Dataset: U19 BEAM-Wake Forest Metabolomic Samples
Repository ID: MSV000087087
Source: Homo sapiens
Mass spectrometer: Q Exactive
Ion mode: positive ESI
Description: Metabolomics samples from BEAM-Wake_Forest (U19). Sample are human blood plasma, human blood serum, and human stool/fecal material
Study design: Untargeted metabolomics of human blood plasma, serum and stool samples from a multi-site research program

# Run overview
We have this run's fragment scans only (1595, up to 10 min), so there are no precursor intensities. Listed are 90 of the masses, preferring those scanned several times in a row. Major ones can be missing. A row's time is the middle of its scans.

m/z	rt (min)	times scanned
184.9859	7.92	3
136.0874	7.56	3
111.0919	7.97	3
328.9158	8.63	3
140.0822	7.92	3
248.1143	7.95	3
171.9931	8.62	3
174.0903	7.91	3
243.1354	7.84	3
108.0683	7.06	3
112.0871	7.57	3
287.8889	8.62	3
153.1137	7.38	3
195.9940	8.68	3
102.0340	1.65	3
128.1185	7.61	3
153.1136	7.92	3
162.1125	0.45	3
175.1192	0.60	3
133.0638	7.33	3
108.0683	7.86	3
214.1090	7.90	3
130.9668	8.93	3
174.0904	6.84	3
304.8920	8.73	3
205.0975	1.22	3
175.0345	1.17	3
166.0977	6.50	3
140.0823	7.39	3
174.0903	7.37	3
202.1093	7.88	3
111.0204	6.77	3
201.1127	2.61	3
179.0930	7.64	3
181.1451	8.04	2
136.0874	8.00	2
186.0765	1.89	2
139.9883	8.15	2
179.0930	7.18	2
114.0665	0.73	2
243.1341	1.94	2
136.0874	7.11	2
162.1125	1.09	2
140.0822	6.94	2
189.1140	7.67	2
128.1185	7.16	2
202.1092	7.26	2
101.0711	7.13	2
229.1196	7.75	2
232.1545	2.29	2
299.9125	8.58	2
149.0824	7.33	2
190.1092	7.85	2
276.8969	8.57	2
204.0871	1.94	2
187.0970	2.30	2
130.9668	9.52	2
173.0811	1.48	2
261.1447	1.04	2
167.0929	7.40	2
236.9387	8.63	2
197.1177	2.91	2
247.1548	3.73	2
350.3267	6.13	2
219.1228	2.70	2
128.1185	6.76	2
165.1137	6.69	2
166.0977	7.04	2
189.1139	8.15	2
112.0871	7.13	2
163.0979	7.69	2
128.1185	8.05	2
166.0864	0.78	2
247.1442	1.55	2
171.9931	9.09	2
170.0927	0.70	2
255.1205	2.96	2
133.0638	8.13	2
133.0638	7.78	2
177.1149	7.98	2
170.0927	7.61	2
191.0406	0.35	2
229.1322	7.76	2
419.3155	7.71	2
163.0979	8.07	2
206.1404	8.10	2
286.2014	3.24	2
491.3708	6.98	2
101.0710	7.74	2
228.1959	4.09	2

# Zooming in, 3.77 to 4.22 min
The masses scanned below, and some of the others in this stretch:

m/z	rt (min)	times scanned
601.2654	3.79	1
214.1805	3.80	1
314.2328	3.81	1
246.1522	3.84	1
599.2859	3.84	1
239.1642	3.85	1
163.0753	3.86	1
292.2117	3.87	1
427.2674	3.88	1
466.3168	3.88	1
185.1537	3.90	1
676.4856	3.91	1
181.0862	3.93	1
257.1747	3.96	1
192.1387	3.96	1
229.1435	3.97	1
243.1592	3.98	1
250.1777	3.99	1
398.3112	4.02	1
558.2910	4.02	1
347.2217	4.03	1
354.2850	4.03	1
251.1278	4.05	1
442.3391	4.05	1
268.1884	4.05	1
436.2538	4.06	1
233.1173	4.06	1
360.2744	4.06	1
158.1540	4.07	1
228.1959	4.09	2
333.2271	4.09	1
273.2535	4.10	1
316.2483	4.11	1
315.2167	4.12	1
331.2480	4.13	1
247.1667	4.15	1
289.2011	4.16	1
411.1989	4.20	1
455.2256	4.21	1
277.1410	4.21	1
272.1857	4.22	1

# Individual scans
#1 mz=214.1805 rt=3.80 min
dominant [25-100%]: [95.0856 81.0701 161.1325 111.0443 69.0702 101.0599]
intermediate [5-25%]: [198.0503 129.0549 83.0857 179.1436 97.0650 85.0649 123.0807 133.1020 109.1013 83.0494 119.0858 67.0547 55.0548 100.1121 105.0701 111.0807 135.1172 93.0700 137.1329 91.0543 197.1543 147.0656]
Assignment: Ion formula C12H24NO2+; adduct and structure open. Confidence 0.99.
Peaks: 197.1543: C12H21O2+ loss of NH3 | 179.1436: C12H19O+ loss of H2O + NH3 | 161.1325: C12H17+ loss of 2 H2O + NH3 | 137.1329: C10H17+ loss of C2H7NO2 | 135.1172: C10H15+ | 133.1020: C10H13+ | 119.0858: C9H11+ | 111.0807: C7H11O+ | 111.0443: C6H7O2+ | 109.1013: C8H13+ | 105.0701: C8H9+ | 101.0599: C5H9O2+ | 97.0650: C6H9O+ | 95.0856: C7H11+ | 93.0700: C7H9+ | 91.0543: C7H7+ | 85.0649: C5H9O+ | 83.0857: C6H11+ | 83.0494: C5H7O+ | 81.0701: C6H9+ | 69.0702: C5H9+ | 67.0547: C5H7+ | 55.0548: C4H7+

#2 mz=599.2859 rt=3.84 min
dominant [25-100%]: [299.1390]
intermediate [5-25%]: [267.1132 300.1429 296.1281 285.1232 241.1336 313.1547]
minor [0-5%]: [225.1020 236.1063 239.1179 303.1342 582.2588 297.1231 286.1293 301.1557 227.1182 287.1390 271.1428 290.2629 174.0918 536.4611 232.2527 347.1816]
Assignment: Tentatively C=CC1=C(C)C(=Cc2[nH]c(Cc3[nH]c(C=C4NC(=O)C(C)=C4C=C)c(C)c3CCC(=O)O)c(CCC(=O)OC)c2C)NC1=O or a related isomer (C34H38N4O6, [M+H]+). Confidence 0.51.
Peaks: 313.1547: C18H21N2O3+ | 299.1390: C17H19N2O3+ | 296.1281: C18H18NO3+ | 285.1232: C16H17N2O3+ | 267.1132: C16H15N2O2+ | 241.1336: C15H17N2O+ | 239.1179: C15H15N2O+ | 225.1020: C14H13N2O+
Ranked candidates for C34H38N4O6 [M+H]+: 7% C=CC1=C(C)C(=Cc2[nH]c(Cc3[nH]c(C=C4NC(=O)C(C)=C4C=C)c(C)c3CCC(=O)O)c(CCC(=O)OC)c2C)NC1=O | 4% C=CC1=C(C)C(=O)NC1=Cc1[nH]c(Cc2[nH]c(C=C3NC(=O)C(C)=C3C=C)c(C)c2CCC(=O)OC)c(CCC(=O)O)c1C | 89% other

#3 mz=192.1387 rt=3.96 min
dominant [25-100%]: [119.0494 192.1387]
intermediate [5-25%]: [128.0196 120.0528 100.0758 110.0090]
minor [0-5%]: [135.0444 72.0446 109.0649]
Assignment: Ion formula C12H18NO+; adduct and structure open. Confidence 1.00.
Peaks: 192.1387: C12H18NO+ precursor | 119.0494: C8H7O+ loss of C4H11N | 100.0758: C5H10NO+ loss of C7H8

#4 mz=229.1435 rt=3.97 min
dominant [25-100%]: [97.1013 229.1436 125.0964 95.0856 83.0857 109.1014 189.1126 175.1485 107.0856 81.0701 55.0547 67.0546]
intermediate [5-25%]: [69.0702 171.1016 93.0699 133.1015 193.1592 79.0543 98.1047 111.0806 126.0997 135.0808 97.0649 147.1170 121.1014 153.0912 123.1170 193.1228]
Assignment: Ion formula C12H21O4+; adduct and structure open. Confidence 0.98.
Peaks: 229.1436: C12H21O4+ precursor | 193.1228: C12H17O2+ loss of 2 H2O | 189.1126: C9H17O4+ loss of C3H4 | 171.1016: C9H15O3+ loss of C3H6O | 153.0912: C9H13O2+ loss of C3H8O2 | 147.1170: C11H15+ | 135.0808: C9H11O+ | 133.1015: C10H13+ | 125.0964: C8H13O+ | 123.1170: C9H15+ | 121.1014: C9H13+ | 111.0806: C7H11O+ | 109.1014: C8H13+ | 107.0856: C8H11+ | 97.1013: C7H13+ | 97.0649: C6H9O+ | 95.0856: C7H11+ | 93.0699: C7H9+ | 83.0857: C6H11+ | 81.0701: C6H9+ | 79.0543: C6H7+ | 69.0702: C5H9+ | 67.0546: C5H7+ | 55.0547: C4H7+
Ranked candidates for C12H20O4 [M+H]+: 11% 2-methyl-1,4-dioxacyclotridecane-5,13-dione, CC1COC(=O)CCCCCCCC(=O)O1 | 11% 1,5-dioxacyclotetradecane-6,14-dione, O=C1CCCCCCCC(=O)OCCCO1 | 78% other

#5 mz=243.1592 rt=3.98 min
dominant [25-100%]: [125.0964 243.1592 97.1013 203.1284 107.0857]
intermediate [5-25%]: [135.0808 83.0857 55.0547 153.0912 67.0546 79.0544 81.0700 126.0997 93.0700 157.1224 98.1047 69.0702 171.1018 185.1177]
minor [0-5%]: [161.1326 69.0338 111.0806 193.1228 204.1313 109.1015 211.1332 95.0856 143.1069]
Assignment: Ion formula C13H23O4+; adduct and structure open. Confidence 1.00.
Peaks: 243.1592: C13H23O4+ precursor | 203.1284: C10H19O4+ loss of C3H4 | 193.1228: C12H17O2+ | 185.1177: C10H17O3+ loss of C3H6O | 171.1018: C9H15O3+ loss of C4H8O | 161.1326: C12H17+ | 157.1224: C9H17O2+ loss of C4H6O2 | 153.0912: C9H13O2+ loss of C4H10O2 | 125.0964: C8H13O+ | 111.0806: C7H11O+ | 107.0857: C8H11+ | 97.1013: C7H13+ | 93.0700: C7H9+ | 83.0857: C6H11+ | 81.0700: C6H9+ | 79.0544: C6H7+ | 69.0702: C5H9+ | 69.0338: C4H5O+ | 67.0546: C5H7+ | 55.0547: C4H7+

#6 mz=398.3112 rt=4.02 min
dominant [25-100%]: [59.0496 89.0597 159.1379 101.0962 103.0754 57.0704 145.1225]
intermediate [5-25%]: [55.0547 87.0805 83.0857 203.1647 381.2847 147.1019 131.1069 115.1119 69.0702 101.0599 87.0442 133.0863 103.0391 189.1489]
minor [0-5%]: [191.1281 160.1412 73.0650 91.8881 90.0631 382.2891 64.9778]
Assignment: Likely formula C19H40O7 ([M+NH4]+, ion C19H44NO7+). Confidence 0.98.
Peaks: 381.2847: C19H41O7+ loss of NH3 | 203.1647: C11H23O3+ | 191.1281: C9H19O4+ | 189.1489: C10H21O3+ | 159.1379: C9H19O2+ | 147.1019: C7H15O3+ | 145.1225: C8H17O2+ | 133.0863: C6H13O3+ | 131.1069: C7H15O2+ | 115.1119: C7H15O+ | 103.0754: C5H11O2+ | 103.0391: C4H7O3+ | 101.0962: C6H13O+ | 101.0599: C5H9O2+ | 89.0597: C4H9O2+ | 87.0805: C5H11O+ | 87.0442: C4H7O2+ | 83.0857: C6H11+ | 69.0702: C5H9+ | 59.0496: C3H7O+ | 57.0704: C4H9+ | 55.0547: C4H7+
Ranked candidates for C19H40O7 [M+NH4]+: 11% CCCCOCCOCCOCCOCCOCCOCCOCCC | 89% other

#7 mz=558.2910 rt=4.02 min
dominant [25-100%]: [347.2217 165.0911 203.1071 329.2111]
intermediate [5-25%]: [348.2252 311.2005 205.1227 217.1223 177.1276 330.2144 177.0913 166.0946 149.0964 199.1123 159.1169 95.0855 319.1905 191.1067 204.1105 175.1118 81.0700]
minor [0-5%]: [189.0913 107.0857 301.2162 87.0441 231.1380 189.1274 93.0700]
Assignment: Likely formula C27H40O11 ([M+NH4]+, ion C27H44NO11+). Confidence 0.98.
Peaks: 347.2217: C21H31O4+ | 329.2111: C21H29O3+ | 319.1905: C19H27O4+ | 217.1223: C14H17O2+ | 205.1227: C13H17O2+ | 203.1071: C13H15O2+ | 199.1123: C14H15O+ | 191.1067: C12H15O2+ | 189.0913: C12H13O2+ | 177.1276: C12H17O+ | 177.0913: C11H13O2+ | 175.1118: C12H15O+ | 165.0911: C10H13O2+ | 159.1169: C12H15+ | 149.0964: C10H13O+ | 107.0857: C8H11+ | 95.0855: C7H11+ | 81.0700: C6H9+

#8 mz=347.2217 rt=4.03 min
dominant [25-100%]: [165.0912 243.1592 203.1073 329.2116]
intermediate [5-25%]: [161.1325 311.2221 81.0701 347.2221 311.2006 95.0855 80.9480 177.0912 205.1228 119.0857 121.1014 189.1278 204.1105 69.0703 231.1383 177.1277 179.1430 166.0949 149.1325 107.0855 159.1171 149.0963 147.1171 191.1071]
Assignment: Ion formula C21H31O4+; adduct and structure open. Confidence 1.00.
Peaks: 347.2221: C21H31O4+ precursor | 329.2116: C21H29O3+ loss of H2O | 311.2006: C21H27O2+ loss of 2 H2O | 243.1592: C13H23O4+ | 231.1383: C15H19O2+ | 205.1228: C13H17O2+ | 203.1073: C13H15O2+ | 191.1071: C12H15O2+ | 189.1278: C13H17O+ | 179.1430: C12H19O+ | 177.1277: C12H17O+ | 177.0912: C11H13O2+ | 165.0912: C10H13O2+ | 161.1325: C12H17+ | 159.1171: C12H15+ | 149.1325: C11H17+ | 149.0963: C10H13O+ | 147.1171: C11H15+ | 121.1014: C9H13+ | 119.0857: C9H11+ | 107.0855: C8H11+ | 95.0855: C7H11+ | 81.0701: C6H9+ | 69.0703: C5H9+

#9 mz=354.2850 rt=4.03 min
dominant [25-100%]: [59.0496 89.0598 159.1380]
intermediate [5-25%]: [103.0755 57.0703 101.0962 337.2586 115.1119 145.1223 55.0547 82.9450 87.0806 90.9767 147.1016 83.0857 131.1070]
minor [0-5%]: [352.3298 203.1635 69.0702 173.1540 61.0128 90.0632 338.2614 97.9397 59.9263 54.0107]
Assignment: Likely formula C17H36O6 ([M+NH4]+, ion C17H40NO6+). Confidence 0.98.
Peaks: 337.2586: C17H37O6+ loss of NH3 | 173.1540: C10H21O2+ | 159.1380: C9H19O2+ | 147.1016: C7H15O3+ | 145.1223: C8H17O2+ | 131.1070: C7H15O2+ | 115.1119: C7H15O+ | 103.0755: C5H11O2+ | 101.0962: C6H13O+ | 89.0598: C4H9O2+ | 87.0806: C5H11O+ | 83.0857: C6H11+ | 69.0702: C5H9+ | 59.0496: C3H7O+ | 57.0703: C4H9+ | 55.0547: C4H7+

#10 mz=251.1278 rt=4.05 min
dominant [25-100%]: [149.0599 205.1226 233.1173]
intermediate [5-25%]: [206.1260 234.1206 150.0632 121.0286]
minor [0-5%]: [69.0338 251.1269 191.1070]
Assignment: Likely formula C14H18O4 ([M+H]+, ion C14H19O4+). Confidence 0.99.
Peaks: 251.1269: C14H19O4+ precursor | 233.1173: C14H17O3+ loss of H2O | 205.1226: C13H17O2+ loss of CH2O2 | 149.0599: C9H9O2+ | 121.0286: C7H5O2+
Ranked candidates for C14H18O4 [M+H]+: 22% 5-(4-ethoxyphenyl)-3-methyl-5-oxopentanoic acid, CCOc1ccc(C(=O)CC(C)CC(=O)O)cc1 | 17% 6-(4-ethoxyphenyl)-6-oxohexanoic acid, CCOc1ccc(C(=O)CCCCC(=O)O)cc1 | 61% other

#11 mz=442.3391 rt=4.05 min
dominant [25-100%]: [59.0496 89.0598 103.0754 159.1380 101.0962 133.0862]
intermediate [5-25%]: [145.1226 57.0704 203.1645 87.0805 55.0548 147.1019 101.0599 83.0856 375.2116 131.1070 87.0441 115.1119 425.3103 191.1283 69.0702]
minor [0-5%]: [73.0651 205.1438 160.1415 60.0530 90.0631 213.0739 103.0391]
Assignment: Likely formula C21H44O8 ([M+NH4]+, ion C21H48NO8+). Confidence 0.96. Likely class: Organooxygen compounds.
Peaks: 425.3103: C21H45O8+ loss of NH3 | 205.1438: C10H21O4+ | 203.1645: C11H23O3+ | 191.1283: C9H19O4+ | 159.1380: C9H19O2+ | 147.1019: C7H15O3+ | 145.1226: C8H17O2+ | 133.0862: C6H13O3+ | 131.1070: C7H15O2+ | 115.1119: C7H15O+ | 103.0754: C5H11O2+ | 101.0962: C6H13O+ | 101.0599: C5H9O2+ | 89.0598: C4H9O2+ | 87.0805: C5H11O+ | 87.0441: C4H7O2+ | 83.0856: C6H11+ | 73.0651: C4H9O+ | 69.0702: C5H9+ | 59.0496: C3H7O+ | 57.0704: C4H9+ | 55.0548: C4H7+
Ranked candidates for C21H44O8 [M+NH4]+: 7% CCCCOCCOCCOCCOCCOCCOCCOCCOCCC (in silico) | 5% CCCCOCCOCCOCCOCCOCCOCCOCCOC(C)C | 88% other

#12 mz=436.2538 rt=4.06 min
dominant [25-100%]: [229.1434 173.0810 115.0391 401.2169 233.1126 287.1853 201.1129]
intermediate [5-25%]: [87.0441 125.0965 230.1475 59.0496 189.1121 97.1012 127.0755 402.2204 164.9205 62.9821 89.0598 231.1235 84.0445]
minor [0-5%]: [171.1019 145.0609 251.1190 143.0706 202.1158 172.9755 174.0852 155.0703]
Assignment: Likely formula C20H34O9 ([M+NH4]+, ion C20H38NO9+). Confidence 0.96.
Peaks: 401.2169: C20H33O8+ loss of H2O + NH3 | 287.1853: C15H27O5+ | 231.1235: C11H19O5+ | 229.1434: C12H21O4+ | 201.1129: C10H17O4+ | 189.1121: C9H17O4+ | 173.0810: C8H13O4+ | 171.1019: C9H15O3+ | 143.0706: C7H11O3+ | 127.0755: C7H11O2+ | 125.0965: C8H13O+ | 115.0391: C5H7O3+ | 97.1012: C7H13+ | 89.0598: C4H9O2+ | 87.0441: C4H7O2+ | 59.0496: C3H7O+
Ranked candidates for C20H34O9 [M+NH4]+: 9% O=C(O)CCCCCCCC(=O)OCCCOCCCOC(=O)CCCC(=O)O (in silico) | 3% CC(COCC(C)OC(=O)CCCC(=O)O)OC(=O)CCCCCCCC(=O)O (in silico) | 88% other

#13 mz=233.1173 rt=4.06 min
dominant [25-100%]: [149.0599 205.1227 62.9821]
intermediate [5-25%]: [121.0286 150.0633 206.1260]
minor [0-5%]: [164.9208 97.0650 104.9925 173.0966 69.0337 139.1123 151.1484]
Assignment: Elutes with scan 10, and the two masses fit one molecule, C14H18O4, as [M+H]+ there and [M+H-H2O]+ here. That would make the ion C14H17O3+.
Peaks: 205.1227: C13H17O2+ loss of CO | 149.0599: C9H9O2+ loss of C5H8O | 121.0286: C7H5O2+

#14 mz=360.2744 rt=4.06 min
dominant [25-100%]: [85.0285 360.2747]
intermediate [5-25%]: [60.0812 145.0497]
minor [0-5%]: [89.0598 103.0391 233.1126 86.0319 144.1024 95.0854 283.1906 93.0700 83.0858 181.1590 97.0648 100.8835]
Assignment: Level 3: CAR 12:0;O | C19H37NO5 | [M+H]+.
Peaks: 360.2747: C19H38NO5+ precursor | 145.0497: C6H9O4+ | 103.0391: C4H7O3+ | 85.0285: C4H5O2+ | 60.0812: C3H10N+

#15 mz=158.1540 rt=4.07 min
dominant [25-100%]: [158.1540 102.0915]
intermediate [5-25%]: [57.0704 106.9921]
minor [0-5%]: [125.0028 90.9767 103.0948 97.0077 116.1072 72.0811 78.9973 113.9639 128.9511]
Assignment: Ion formula C9H20NO+; adduct and structure open. Confidence 1.00.
Peaks: 158.1540: C9H20NO+ precursor | 102.0915: C5H12NO+ loss of C4H8 | 57.0704: C4H9+

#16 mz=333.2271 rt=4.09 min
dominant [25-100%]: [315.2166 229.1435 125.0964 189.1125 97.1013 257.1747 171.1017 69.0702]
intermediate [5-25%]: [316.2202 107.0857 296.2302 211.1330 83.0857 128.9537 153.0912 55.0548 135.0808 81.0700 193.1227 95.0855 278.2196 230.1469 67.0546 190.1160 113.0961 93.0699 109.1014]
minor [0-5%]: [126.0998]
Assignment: Likely formula C17H32O6 ([M+H]+, ion C17H33O6+). Confidence 0.98.
Peaks: 315.2166: C17H31O5+ loss of H2O | 257.1747: C14H25O4+ loss of C3H8O2 | 229.1435: C12H21O4+ | 189.1125: C9H17O4+ | 171.1017: C9H15O3+ | 153.0912: C9H13O2+ | 135.0808: C9H11O+ | 125.0964: C8H13O+ | 113.0961: C7H13O+ | 109.1014: C8H13+ | 107.0857: C8H11+ | 97.1013: C7H13+ | 95.0855: C7H11+ | 93.0699: C7H9+ | 83.0857: C6H11+ | 81.0700: C6H9+ | 69.0702: C5H9+ | 67.0546: C5H7+ | 55.0548: C4H7+

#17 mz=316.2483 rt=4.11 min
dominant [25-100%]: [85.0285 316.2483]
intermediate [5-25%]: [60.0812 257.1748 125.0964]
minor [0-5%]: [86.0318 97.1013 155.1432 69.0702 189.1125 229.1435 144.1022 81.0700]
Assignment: [M+H]+ of CAR 10:0, C17H33NO4; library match, given at the level the spectrum supports.
Peaks: 316.2483: C17H34NO4+ precursor | 257.1748: C14H25O4+ loss of C3H9N | 155.1432: C10H19O+ | 144.1022: C7H14NO2+ | 85.0285: C4H5O2+ | 81.0700: C6H9+ | 60.0812: C3H10N+

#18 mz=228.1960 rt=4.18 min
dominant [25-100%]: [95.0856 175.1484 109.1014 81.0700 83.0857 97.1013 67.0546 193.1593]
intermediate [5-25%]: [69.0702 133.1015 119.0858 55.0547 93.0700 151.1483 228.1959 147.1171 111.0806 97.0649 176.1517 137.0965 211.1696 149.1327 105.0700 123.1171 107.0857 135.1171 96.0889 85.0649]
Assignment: Ion formula C13H26NO2+; adduct and structure open. Confidence 1.00.
Peaks: 228.1959: C13H26NO2+ precursor | 211.1696: C13H23O2+ loss of NH3 | 193.1593: C13H21O+ loss of H2O + NH3 | 175.1484: C13H19+ loss of 2 H2O + NH3 | 151.1483: C11H19+ loss of C2H7NO2 | 149.1327: C11H17+ | 147.1171: C11H15+ | 135.1171: C10H15+ | 133.1015: C10H13+ | 123.1171: C9H15+ | 119.0858: C9H11+ | 111.0806: C7H11O+ | 109.1014: C8H13+ | 107.0857: C8H11+ | 105.0700: C8H9+ | 97.1013: C7H13+ | 97.0649: C6H9O+ | 95.0856: C7H11+ | 93.0700: C7H9+ | 85.0649: C5H9O+ | 83.0857: C6H11+ | 81.0700: C6H9+ | 69.0702: C5H9+ | 67.0546: C5H7+ | 55.0547: C4H7+

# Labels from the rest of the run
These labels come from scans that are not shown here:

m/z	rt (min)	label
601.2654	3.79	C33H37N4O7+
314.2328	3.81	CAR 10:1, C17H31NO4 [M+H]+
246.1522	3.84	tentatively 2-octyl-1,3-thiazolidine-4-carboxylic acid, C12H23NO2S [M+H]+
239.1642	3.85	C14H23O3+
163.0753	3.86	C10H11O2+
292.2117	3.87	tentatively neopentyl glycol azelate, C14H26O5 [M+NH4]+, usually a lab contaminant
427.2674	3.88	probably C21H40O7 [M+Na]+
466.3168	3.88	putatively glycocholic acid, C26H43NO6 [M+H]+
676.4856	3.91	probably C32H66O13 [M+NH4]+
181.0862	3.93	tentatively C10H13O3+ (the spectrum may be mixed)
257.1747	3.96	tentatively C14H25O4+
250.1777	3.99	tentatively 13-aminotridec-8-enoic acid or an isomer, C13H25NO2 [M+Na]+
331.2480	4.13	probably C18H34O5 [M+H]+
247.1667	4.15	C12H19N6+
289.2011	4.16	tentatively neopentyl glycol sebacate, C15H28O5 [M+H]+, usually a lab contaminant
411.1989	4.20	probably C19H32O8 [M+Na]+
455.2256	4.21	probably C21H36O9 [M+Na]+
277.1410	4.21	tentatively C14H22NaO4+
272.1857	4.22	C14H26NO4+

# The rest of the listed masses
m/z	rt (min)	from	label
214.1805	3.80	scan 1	C12H24NO2+
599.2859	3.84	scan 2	tentatively C=CC1=C(C)C(=Cc2[nH]c(Cc3[nH]c(C=C4NC(=O)C(C)=C4C=C)c(C)c3CCC(=O)O)c(CCC(=O)OC)c2C)NC1=O or an isomer, C34H38N4O6 [M+H]+
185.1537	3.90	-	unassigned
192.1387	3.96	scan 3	C12H18NO+
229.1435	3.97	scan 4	C12H21O4+
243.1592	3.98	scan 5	C13H23O4+
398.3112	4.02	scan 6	probably C19H40O7 [M+NH4]+
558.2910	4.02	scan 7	probably C27H40O11 [M+NH4]+
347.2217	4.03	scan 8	C21H31O4+
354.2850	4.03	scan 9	probably C17H36O6 [M+NH4]+
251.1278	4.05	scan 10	probably C14H18O4 [M+H]+
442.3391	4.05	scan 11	probably C21H44O8 [M+NH4]+
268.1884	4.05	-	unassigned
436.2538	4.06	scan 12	probably C20H34O9 [M+NH4]+
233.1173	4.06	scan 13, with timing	probably [M+H-H2O]+ of the molecule that gives 251.1278 (C14H18O4)
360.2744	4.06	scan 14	CAR 12:0;O, C19H37NO5 [M+H]+
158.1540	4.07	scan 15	C9H20NO+
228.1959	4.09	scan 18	C13H26NO2+
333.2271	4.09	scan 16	probably C17H32O6 [M+H]+
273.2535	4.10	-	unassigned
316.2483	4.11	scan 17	putatively CAR 10:0, C17H33NO4 [M+H]+
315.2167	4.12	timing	probably [M+H-H2O]+ of the molecule that gives 333.2271 (C17H32O6)

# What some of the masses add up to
- At 4.05 min, 2 masses probably come from one molecule, C14H18O4: 251.1278 [M+H]+ and 233.1173 [M+H-H2O]+.
- At 4.09 min, 2 masses probably come from one molecule, C17H32O6: 333.2271 [M+H]+ and 315.2167 [M+H-H2O]+.